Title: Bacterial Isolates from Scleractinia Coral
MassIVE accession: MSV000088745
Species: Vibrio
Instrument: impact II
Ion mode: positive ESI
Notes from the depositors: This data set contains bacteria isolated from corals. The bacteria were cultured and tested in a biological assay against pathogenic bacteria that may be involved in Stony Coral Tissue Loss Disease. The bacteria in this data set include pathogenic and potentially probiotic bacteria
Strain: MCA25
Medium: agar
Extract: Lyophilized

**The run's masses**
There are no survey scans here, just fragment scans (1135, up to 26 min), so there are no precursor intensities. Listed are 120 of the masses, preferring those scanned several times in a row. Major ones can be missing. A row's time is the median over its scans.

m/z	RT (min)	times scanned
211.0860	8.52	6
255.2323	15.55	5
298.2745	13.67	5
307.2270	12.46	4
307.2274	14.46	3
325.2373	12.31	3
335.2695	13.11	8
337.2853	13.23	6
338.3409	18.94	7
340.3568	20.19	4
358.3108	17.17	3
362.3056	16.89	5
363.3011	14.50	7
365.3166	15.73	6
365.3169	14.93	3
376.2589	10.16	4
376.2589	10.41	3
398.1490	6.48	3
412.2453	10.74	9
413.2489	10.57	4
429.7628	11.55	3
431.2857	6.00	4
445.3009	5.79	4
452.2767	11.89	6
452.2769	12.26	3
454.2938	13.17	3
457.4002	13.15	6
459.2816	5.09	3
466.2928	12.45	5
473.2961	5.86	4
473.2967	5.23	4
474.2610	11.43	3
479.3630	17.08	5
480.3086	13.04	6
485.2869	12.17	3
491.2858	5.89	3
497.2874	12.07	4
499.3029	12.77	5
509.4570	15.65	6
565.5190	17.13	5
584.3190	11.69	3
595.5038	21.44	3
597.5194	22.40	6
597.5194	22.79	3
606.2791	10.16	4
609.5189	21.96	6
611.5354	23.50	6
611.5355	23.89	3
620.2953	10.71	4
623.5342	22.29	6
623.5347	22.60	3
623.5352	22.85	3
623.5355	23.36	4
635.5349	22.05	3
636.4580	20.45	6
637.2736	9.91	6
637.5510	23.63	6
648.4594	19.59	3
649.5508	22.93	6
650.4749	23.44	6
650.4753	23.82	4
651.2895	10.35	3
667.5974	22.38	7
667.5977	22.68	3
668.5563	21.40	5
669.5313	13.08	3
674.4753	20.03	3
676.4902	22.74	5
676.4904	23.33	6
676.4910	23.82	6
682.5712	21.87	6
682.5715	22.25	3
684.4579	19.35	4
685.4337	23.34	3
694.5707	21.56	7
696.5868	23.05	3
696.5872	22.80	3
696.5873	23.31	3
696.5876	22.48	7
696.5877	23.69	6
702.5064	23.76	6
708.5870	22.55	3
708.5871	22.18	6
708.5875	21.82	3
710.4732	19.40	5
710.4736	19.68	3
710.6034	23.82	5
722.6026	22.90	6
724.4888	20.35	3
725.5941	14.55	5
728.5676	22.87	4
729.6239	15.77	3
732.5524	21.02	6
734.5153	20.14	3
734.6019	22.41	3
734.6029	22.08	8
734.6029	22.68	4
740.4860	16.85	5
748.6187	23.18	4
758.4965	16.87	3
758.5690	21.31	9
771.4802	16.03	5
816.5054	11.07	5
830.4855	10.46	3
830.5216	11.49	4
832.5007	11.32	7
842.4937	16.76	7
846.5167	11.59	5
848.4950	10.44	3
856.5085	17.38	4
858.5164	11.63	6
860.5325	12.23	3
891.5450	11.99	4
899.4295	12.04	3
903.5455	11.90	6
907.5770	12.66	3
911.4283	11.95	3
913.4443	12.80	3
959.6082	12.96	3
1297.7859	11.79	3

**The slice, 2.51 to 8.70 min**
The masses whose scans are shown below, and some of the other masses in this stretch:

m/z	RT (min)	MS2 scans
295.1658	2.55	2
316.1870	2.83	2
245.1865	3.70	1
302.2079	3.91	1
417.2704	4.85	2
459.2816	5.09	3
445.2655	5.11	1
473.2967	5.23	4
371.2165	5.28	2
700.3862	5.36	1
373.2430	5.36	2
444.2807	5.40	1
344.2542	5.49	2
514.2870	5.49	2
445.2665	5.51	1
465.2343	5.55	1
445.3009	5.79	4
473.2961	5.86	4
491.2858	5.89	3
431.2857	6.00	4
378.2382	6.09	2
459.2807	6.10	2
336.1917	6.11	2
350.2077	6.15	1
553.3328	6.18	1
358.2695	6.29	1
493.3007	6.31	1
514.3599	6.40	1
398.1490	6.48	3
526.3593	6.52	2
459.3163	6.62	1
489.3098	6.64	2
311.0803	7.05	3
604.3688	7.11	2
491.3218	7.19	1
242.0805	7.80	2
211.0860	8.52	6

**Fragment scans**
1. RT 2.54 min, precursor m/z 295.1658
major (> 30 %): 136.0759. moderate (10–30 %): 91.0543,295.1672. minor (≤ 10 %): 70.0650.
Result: C15H23N2O4+; most likely C15H22N2O4 as [M+H]+. No structure assigned. Confidence 0.90.
Peak formulas, by exact mass:
  70.0650 C4H8N+
  91.0543 C7H7+
  136.0759 C8H10NO+ (loss of C7H13NO3)
  295.1672 precursor
Possible structures for C15H22N2O4 [M+H]+ (probability):
  H-Tyr-Leu-OH, CC(C)CC(NC(=O)C(N)Cc1ccc(O)cc1)C(=O)O 0.13
  H-Tyr-Ile-OH, CCC(C)C(NC(=O)C(N)Cc1ccc(O)cc1)C(=O)O 0.07
  COC(=O)C(Cc1ccc(O)cc1)NC(=O)C(N)C(C)C 0.04
  not listed 0.76

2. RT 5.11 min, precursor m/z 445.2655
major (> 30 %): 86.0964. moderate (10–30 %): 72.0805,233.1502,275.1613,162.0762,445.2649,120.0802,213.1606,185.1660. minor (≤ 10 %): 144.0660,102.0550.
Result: C20H37N4O7+; most likely C20H36N4O7 as [M+H]+. No structure assigned. Confidence 0.90.
Peak formulas, by exact mass:
  72.0805 C4H10N+
  86.0964 C5H12N+
  102.0550 C4H8NO2+
  120.0802 C8H10N+
  144.0660 C6H10NO3+
  162.0762 C6H12NO4+
  185.1660 C10H21N2O+
  213.1606 C11H21N2O2+
  233.1502 C10H21N2O4+
  275.1613 C12H23N2O5+ (loss of C8H14N2O2)
  445.2649 precursor

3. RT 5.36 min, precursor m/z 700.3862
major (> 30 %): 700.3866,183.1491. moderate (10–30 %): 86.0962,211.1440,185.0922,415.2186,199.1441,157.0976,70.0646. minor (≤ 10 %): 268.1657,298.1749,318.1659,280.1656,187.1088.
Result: Low-mass fragments fit 86.0962 C5H12N+, 70.0646 C4H8N+. Commonly read as 86.0962 (leucine or isoleucine immonium), 70.0646 (proline immonium), though other structures fit.

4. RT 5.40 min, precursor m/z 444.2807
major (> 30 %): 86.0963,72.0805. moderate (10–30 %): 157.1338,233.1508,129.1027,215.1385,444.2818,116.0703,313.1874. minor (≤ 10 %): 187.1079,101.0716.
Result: Low-mass fragments fit 116.0703 C5H10NO2+, 86.0963 C5H12N+, 72.0805 C4H10N+. Commonly read as 86.0963 (leucine or isoleucine immonium), though other structures fit.

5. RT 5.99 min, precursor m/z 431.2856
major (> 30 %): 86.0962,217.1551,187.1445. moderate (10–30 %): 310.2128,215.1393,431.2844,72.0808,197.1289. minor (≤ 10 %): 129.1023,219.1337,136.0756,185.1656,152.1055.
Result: Best ion formula, uncertain: C20H39N4O6+. Confidence 0.58.
Peak formulas, by exact mass:
  72.0808 C4H10N+
  86.0962 C5H12N+
  129.1023 C6H13N2O+
  136.0756 C8H10NO+
  185.1656 C10H21N2O+
  187.1445 C9H19N2O2+
  197.1289 C10H17N2O2+
  215.1393 C10H19N2O3+
  217.1551 C10H21N2O3+
  219.1337 C9H19N2O4+
  310.2128 C16H28N3O3+ (loss of C4H11NO3)
  431.2844 precursor

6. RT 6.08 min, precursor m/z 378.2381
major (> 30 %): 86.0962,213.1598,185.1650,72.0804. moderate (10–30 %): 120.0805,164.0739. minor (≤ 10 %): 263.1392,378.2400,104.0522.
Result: C20H32N3O4+; most likely C20H31N3O4 as [M+H]+. No structure assigned. Confidence 0.98. Class: Polypeptides.
Peak formulas, by exact mass:
  72.0804 C4H10N+
  86.0962 C5H12N+
  120.0805 C8H10N+
  185.1650 C10H21N2O+ (loss of C10H11NO3)
  213.1598 C11H21N2O2+ (loss of C9H11NO2)
  263.1392 C14H19N2O3+ (loss of C6H13NO)
  378.2400 precursor
Possible structures for C20H31N3O4 [M+H]+ (probability):
  Ile-Val-Phe, CCC(C)C(N)C(=O)NC(C(=O)NC(Cc1ccccc1)C(=O)O)C(C)C 0.44
  Leu-Val-Phe, CC(C)CC(N)C(=O)NC(C(=O)NC(Cc1ccccc1)C(=O)O)C(C)C 0.04
  Val-Ile-Phe, CCC(C)C(NC(=O)C(N)C(C)C)C(=O)NC(Cc1ccccc1)C(=O)O 0.03
  not listed 0.49

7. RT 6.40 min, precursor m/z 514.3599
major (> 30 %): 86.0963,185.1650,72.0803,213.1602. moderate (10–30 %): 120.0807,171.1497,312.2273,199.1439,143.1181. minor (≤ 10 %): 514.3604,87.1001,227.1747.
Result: C25H48N5O6+; most likely C25H47N5O6 as [M+H]+. No structure assigned. Confidence 0.98.
Peak formulas, by exact mass:
  72.0803 C4H10N+
  86.0963 C5H12N+
  120.0807 C8H10N+
  143.1181 C7H15N2O+
  171.1497 C9H19N2O+
  185.1650 C10H21N2O+
  199.1439 C10H19N2O2+
  213.1602 C11H21N2O2+
  227.1747 C12H23N2O2+
  312.2273 C16H30N3O3+
  514.3604 precursor

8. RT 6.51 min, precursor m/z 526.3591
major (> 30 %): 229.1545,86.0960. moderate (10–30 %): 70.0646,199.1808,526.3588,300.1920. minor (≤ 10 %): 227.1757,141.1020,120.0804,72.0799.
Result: C26H48N5O6+; most likely C26H47N5O6 as [M+H]+. No structure assigned. Confidence 0.98. Class: Polypeptides.
Peak formulas, by exact mass:
  70.0646 C4H8N+
  86.0960 C5H12N+
  120.0804 C8H10N+
  141.1020 C7H13N2O+
  199.1808 C11H23N2O+
  227.1757 C12H23N2O2+
  229.1545 C11H21N2O3+
  300.1920 C14H26N3O4+
  526.3588 precursor

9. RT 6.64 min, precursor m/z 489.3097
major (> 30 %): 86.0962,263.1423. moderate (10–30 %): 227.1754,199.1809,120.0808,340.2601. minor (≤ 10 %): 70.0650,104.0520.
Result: C26H41N4O5+; most likely C26H40N4O5 as [M+H]+. No structure assigned. A better scan would help confirm this. Confidence 0.75.
Peak formulas, by exact mass:
  70.0650 C4H8N+
  86.0962 C5H12N+
  120.0808 C8H10N+
  199.1809 C11H23N2O+
  227.1754 C12H23N2O2+
  263.1423 C19H19O+
  340.2601 C18H34N3O3+ (loss of C8H7NO2)

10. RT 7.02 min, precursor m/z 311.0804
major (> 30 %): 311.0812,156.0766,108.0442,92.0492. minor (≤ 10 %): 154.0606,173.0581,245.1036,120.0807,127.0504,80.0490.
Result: [M+H]+ of Sulfadimethoxine (C12H14N4O4S); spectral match. COc1cc(NS(=O)(=O)c2ccc(N)cc2)nc(OC)n1. Compound class: Benzenoids / Benzene and substituted derivatives.
Peak formulas, by exact mass:
  80.0490 C5H6N+
  92.0492 C6H6N+ (piece *c1ccc(N)cc1)
  108.0442 C6H6NO+
  127.0504 C5H7N2O2+ (loss of C7H8N2O2S)
  154.0606 C6H8N3O2+ (piece *Nc1cc(OC)nc(OC)n1)
  156.0766 C6H10N3O2+ (piece *Nc1cc(OC)nc(OC)n1)
  245.1036 C12H13N4O2+ (loss of H2O2S)
  311.0812 precursor

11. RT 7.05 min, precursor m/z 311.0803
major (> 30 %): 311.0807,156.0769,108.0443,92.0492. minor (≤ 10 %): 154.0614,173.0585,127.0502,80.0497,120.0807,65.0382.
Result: Sulfadimethoxine, C12H14N4O4S, [M+H]+, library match (level 2). SMILES COc1cc(NS(=O)(=O)c2ccc(N)cc2)nc(OC)n1. Class: Benzene and substituted derivatives.
Peak formulas, by exact mass:
  65.0382 C5H5+
  80.0497 C5H6N+
  92.0492 C6H6N+ (piece *c1ccc(N)cc1)
  108.0443 C6H6NO+
  127.0502 C5H7N2O2+ (loss of C7H8N2O2S)
  154.0614 C6H8N3O2+ (piece *Nc1cc(OC)nc(OC)n1)
  156.0769 C6H10N3O2+ (piece *Nc1cc(OC)nc(OC)n1)
  311.0807 precursor

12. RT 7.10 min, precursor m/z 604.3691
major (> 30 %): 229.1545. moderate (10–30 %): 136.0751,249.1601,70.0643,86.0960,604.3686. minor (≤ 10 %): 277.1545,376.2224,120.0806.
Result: Tentatively CCC(C)C(NC(=O)C(N)Cc1ccc(O)cc1)C(=O)NC(C(=O)N1CCCC1C(=O)NC(CC(C)C)C(=O)O)C(C)C or a related isomer (C31H49N5O7, [M+H]+). Confidence 0.52. Class: Polypeptides.
Peak formulas, by exact mass:
  70.0643 C4H8N+
  86.0960 C5H12N+
  136.0751 C8H10NO+
  229.1545 C11H21N2O3+
  249.1601 C14H21N2O2+
  277.1545 C15H21N2O3+
  376.2224 C20H30N3O4+
  604.3686 precursor
Possible structures for C31H49N5O7 [M+H]+ (probability):
  CCC(C)C(NC(=O)C(N)Cc1ccc(O)cc1)C(=O)NC(C(=O)N1CCCC1C(=O)NC(CC(C)C)C(=O)O)C(C)C 0.10
  not listed 0.90

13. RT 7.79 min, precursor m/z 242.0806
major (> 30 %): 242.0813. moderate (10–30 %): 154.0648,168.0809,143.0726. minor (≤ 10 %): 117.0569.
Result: C14H12NO3+; most likely C14H11NO3 as [M+H]+. No structure assigned. Confidence 0.97.
Peak formulas, by exact mass:
  154.0648 C11H8N+ (loss of C3H4O3)
  168.0809 C12H10N+ (loss of C2H2O3)
  242.0813 precursor

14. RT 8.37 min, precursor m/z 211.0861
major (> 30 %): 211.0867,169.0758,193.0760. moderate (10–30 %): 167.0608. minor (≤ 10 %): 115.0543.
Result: Likely 1-acetyl beta carboline, CC(=O)c1nccc2c1[nH]c1ccccc12 (C13H10N2O, [M+H]+). Confidence 0.74.
Peak formulas, by exact mass:
  115.0543 C9H7+ (loss of C4H4N2O)
  167.0608 C11H7N2+ (loss of C2H4O)
  169.0758 C11H9N2+ (loss of C2H2O)
  193.0760 C13H9N2+ (loss of H2O)
  211.0867 precursor
Possible structures for C13H10N2O [M+H]+ (probability):
  1-acetyl beta carboline, CC(=O)c1nccc2c1[nH]c1ccccc12 0.74
  1-(3H-benzo[e]benzimidazol-2-yl)ethanone, CC(=O)c1nc2c(ccc3ccccc32)[nH]1 0.05
  not listed 0.21

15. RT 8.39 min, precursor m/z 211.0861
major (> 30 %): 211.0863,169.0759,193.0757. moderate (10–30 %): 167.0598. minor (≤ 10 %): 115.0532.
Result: Likely 1-acetyl beta carboline, CC(=O)c1nccc2c1[nH]c1ccccc12 (C13H10N2O, [M+H]+). Confidence 0.74.
Peak formulas, by exact mass:
  115.0532 C9H7+ (loss of C4H4N2O)
  167.0598 C11H7N2+ (loss of C2H4O)
  169.0759 C11H9N2+ (loss of C2H2O)
  193.0757 C13H9N2+ (loss of H2O)
  211.0863 precursor
Possible structures for C13H10N2O [M+H]+ (probability):
  1-acetyl beta carboline, CC(=O)c1nccc2c1[nH]c1ccccc12 0.74
  1-(3H-benzo[e]benzimidazol-2-yl)ethanone, CC(=O)c1nc2c(ccc3ccccc32)[nH]1 0.05
  not listed 0.21

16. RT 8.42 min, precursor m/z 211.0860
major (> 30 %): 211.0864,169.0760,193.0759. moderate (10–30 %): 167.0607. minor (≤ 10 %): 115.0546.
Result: Likely 1-acetyl beta carboline, CC(=O)c1nccc2c1[nH]c1ccccc12 (C13H10N2O, [M+H]+). Confidence 0.74.
Peak formulas, by exact mass:
  115.0546 C9H7+ (loss of C4H4N2O)
  167.0607 C11H7N2+ (loss of C2H4O)
  169.0760 C11H9N2+ (loss of C2H2O)
  193.0759 C13H9N2+ (loss of H2O)
  211.0864 precursor
Possible structures for C13H10N2O [M+H]+ (probability):
  1-acetyl beta carboline, CC(=O)c1nccc2c1[nH]c1ccccc12 0.74
  1-(3H-benzo[e]benzimidazol-2-yl)ethanone, CC(=O)c1nc2c(ccc3ccccc32)[nH]1 0.05
  not listed 0.21

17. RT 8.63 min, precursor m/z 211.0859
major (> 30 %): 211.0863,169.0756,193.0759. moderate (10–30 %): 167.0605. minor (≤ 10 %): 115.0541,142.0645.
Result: Likely 1-acetyl beta carboline, CC(=O)c1nccc2c1[nH]c1ccccc12 (C13H10N2O, [M+H]+). Confidence 0.74.
Peak formulas, by exact mass:
  115.0541 C9H7+ (loss of C4H4N2O)
  167.0605 C11H7N2+ (loss of C2H4O)
  169.0756 C11H9N2+ (loss of C2H2O)
  193.0759 C13H9N2+ (loss of H2O)
  211.0863 precursor
Possible structures for C13H10N2O [M+H]+ (probability):
  1-acetyl beta carboline, CC(=O)c1nccc2c1[nH]c1ccccc12 0.74
  1-(3H-benzo[e]benzimidazol-2-yl)ethanone, CC(=O)c1nc2c(ccc3ccccc32)[nH]1 0.05
  not listed 0.21

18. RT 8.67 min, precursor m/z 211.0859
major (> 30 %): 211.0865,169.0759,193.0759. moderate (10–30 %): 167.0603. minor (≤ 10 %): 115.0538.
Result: Likely 1-acetyl beta carboline, CC(=O)c1nccc2c1[nH]c1ccccc12 (C13H10N2O, [M+H]+). Confidence 0.74.
Peak formulas, by exact mass:
  115.0538 C9H7+ (loss of C4H4N2O)
  167.0603 C11H7N2+ (loss of C2H4O)
  169.0759 C11H9N2+ (loss of C2H2O)
  193.0759 C13H9N2+ (loss of H2O)
  211.0865 precursor
Possible structures for C13H10N2O [M+H]+ (probability):
  1-acetyl beta carboline, CC(=O)c1nccc2c1[nH]c1ccccc12 0.74
  1-(3H-benzo[e]benzimidazol-2-yl)ethanone, CC(=O)c1nc2c(ccc3ccccc32)[nH]1 0.05
  not listed 0.21

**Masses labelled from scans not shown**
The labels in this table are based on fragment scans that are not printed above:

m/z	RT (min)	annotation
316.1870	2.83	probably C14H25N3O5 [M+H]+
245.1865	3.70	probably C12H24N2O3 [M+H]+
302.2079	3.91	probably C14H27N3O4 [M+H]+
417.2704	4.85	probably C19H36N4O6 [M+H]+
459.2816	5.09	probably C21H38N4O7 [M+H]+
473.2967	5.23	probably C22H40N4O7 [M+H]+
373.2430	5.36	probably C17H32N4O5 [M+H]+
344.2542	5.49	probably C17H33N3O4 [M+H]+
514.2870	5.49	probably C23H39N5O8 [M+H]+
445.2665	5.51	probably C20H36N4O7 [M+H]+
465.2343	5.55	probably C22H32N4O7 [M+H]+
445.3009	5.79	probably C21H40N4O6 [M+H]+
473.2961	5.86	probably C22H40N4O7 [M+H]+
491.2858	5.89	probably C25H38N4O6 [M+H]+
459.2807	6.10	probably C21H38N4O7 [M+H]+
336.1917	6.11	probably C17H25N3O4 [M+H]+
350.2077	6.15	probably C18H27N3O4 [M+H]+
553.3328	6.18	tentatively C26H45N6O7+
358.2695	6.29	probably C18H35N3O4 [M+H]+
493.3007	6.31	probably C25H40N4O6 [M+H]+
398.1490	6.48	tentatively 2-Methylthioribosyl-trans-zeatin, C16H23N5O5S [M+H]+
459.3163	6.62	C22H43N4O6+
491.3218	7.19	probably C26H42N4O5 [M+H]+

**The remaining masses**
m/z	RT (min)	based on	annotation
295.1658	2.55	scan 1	probably C15H22N2O4 [M+H]+
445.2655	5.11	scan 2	probably C20H36N4O7 [M+H]+
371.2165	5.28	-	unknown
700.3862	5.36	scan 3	unknown
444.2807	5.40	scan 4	unknown
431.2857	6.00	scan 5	tentatively C20H39N4O6+
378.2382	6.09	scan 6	probably C20H31N3O4 [M+H]+
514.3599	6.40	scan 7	probably C25H47N5O6 [M+H]+
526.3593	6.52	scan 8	probably C26H47N5O6 [M+H]+
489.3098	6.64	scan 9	probably C26H40N4O5 [M+H]+
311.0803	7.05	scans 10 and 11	putatively Sulfadimethoxine, C12H14N4O4S [M+H]+, often an added standard
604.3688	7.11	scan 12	tentatively CCC(C)C(NC(=O)C(N)Cc1ccc(O)cc1)C(=O)NC(C(=O)N1CCCC1C(=O)NC(CC(C)C)C(=O)O)C(C)C or an isomer, C31H49N5O7 [M+H]+
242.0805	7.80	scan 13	probably C14H11NO3 [M+H]+
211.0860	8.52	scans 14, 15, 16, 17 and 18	likely 1-acetyl beta carboline, C13H10N2O [M+H]+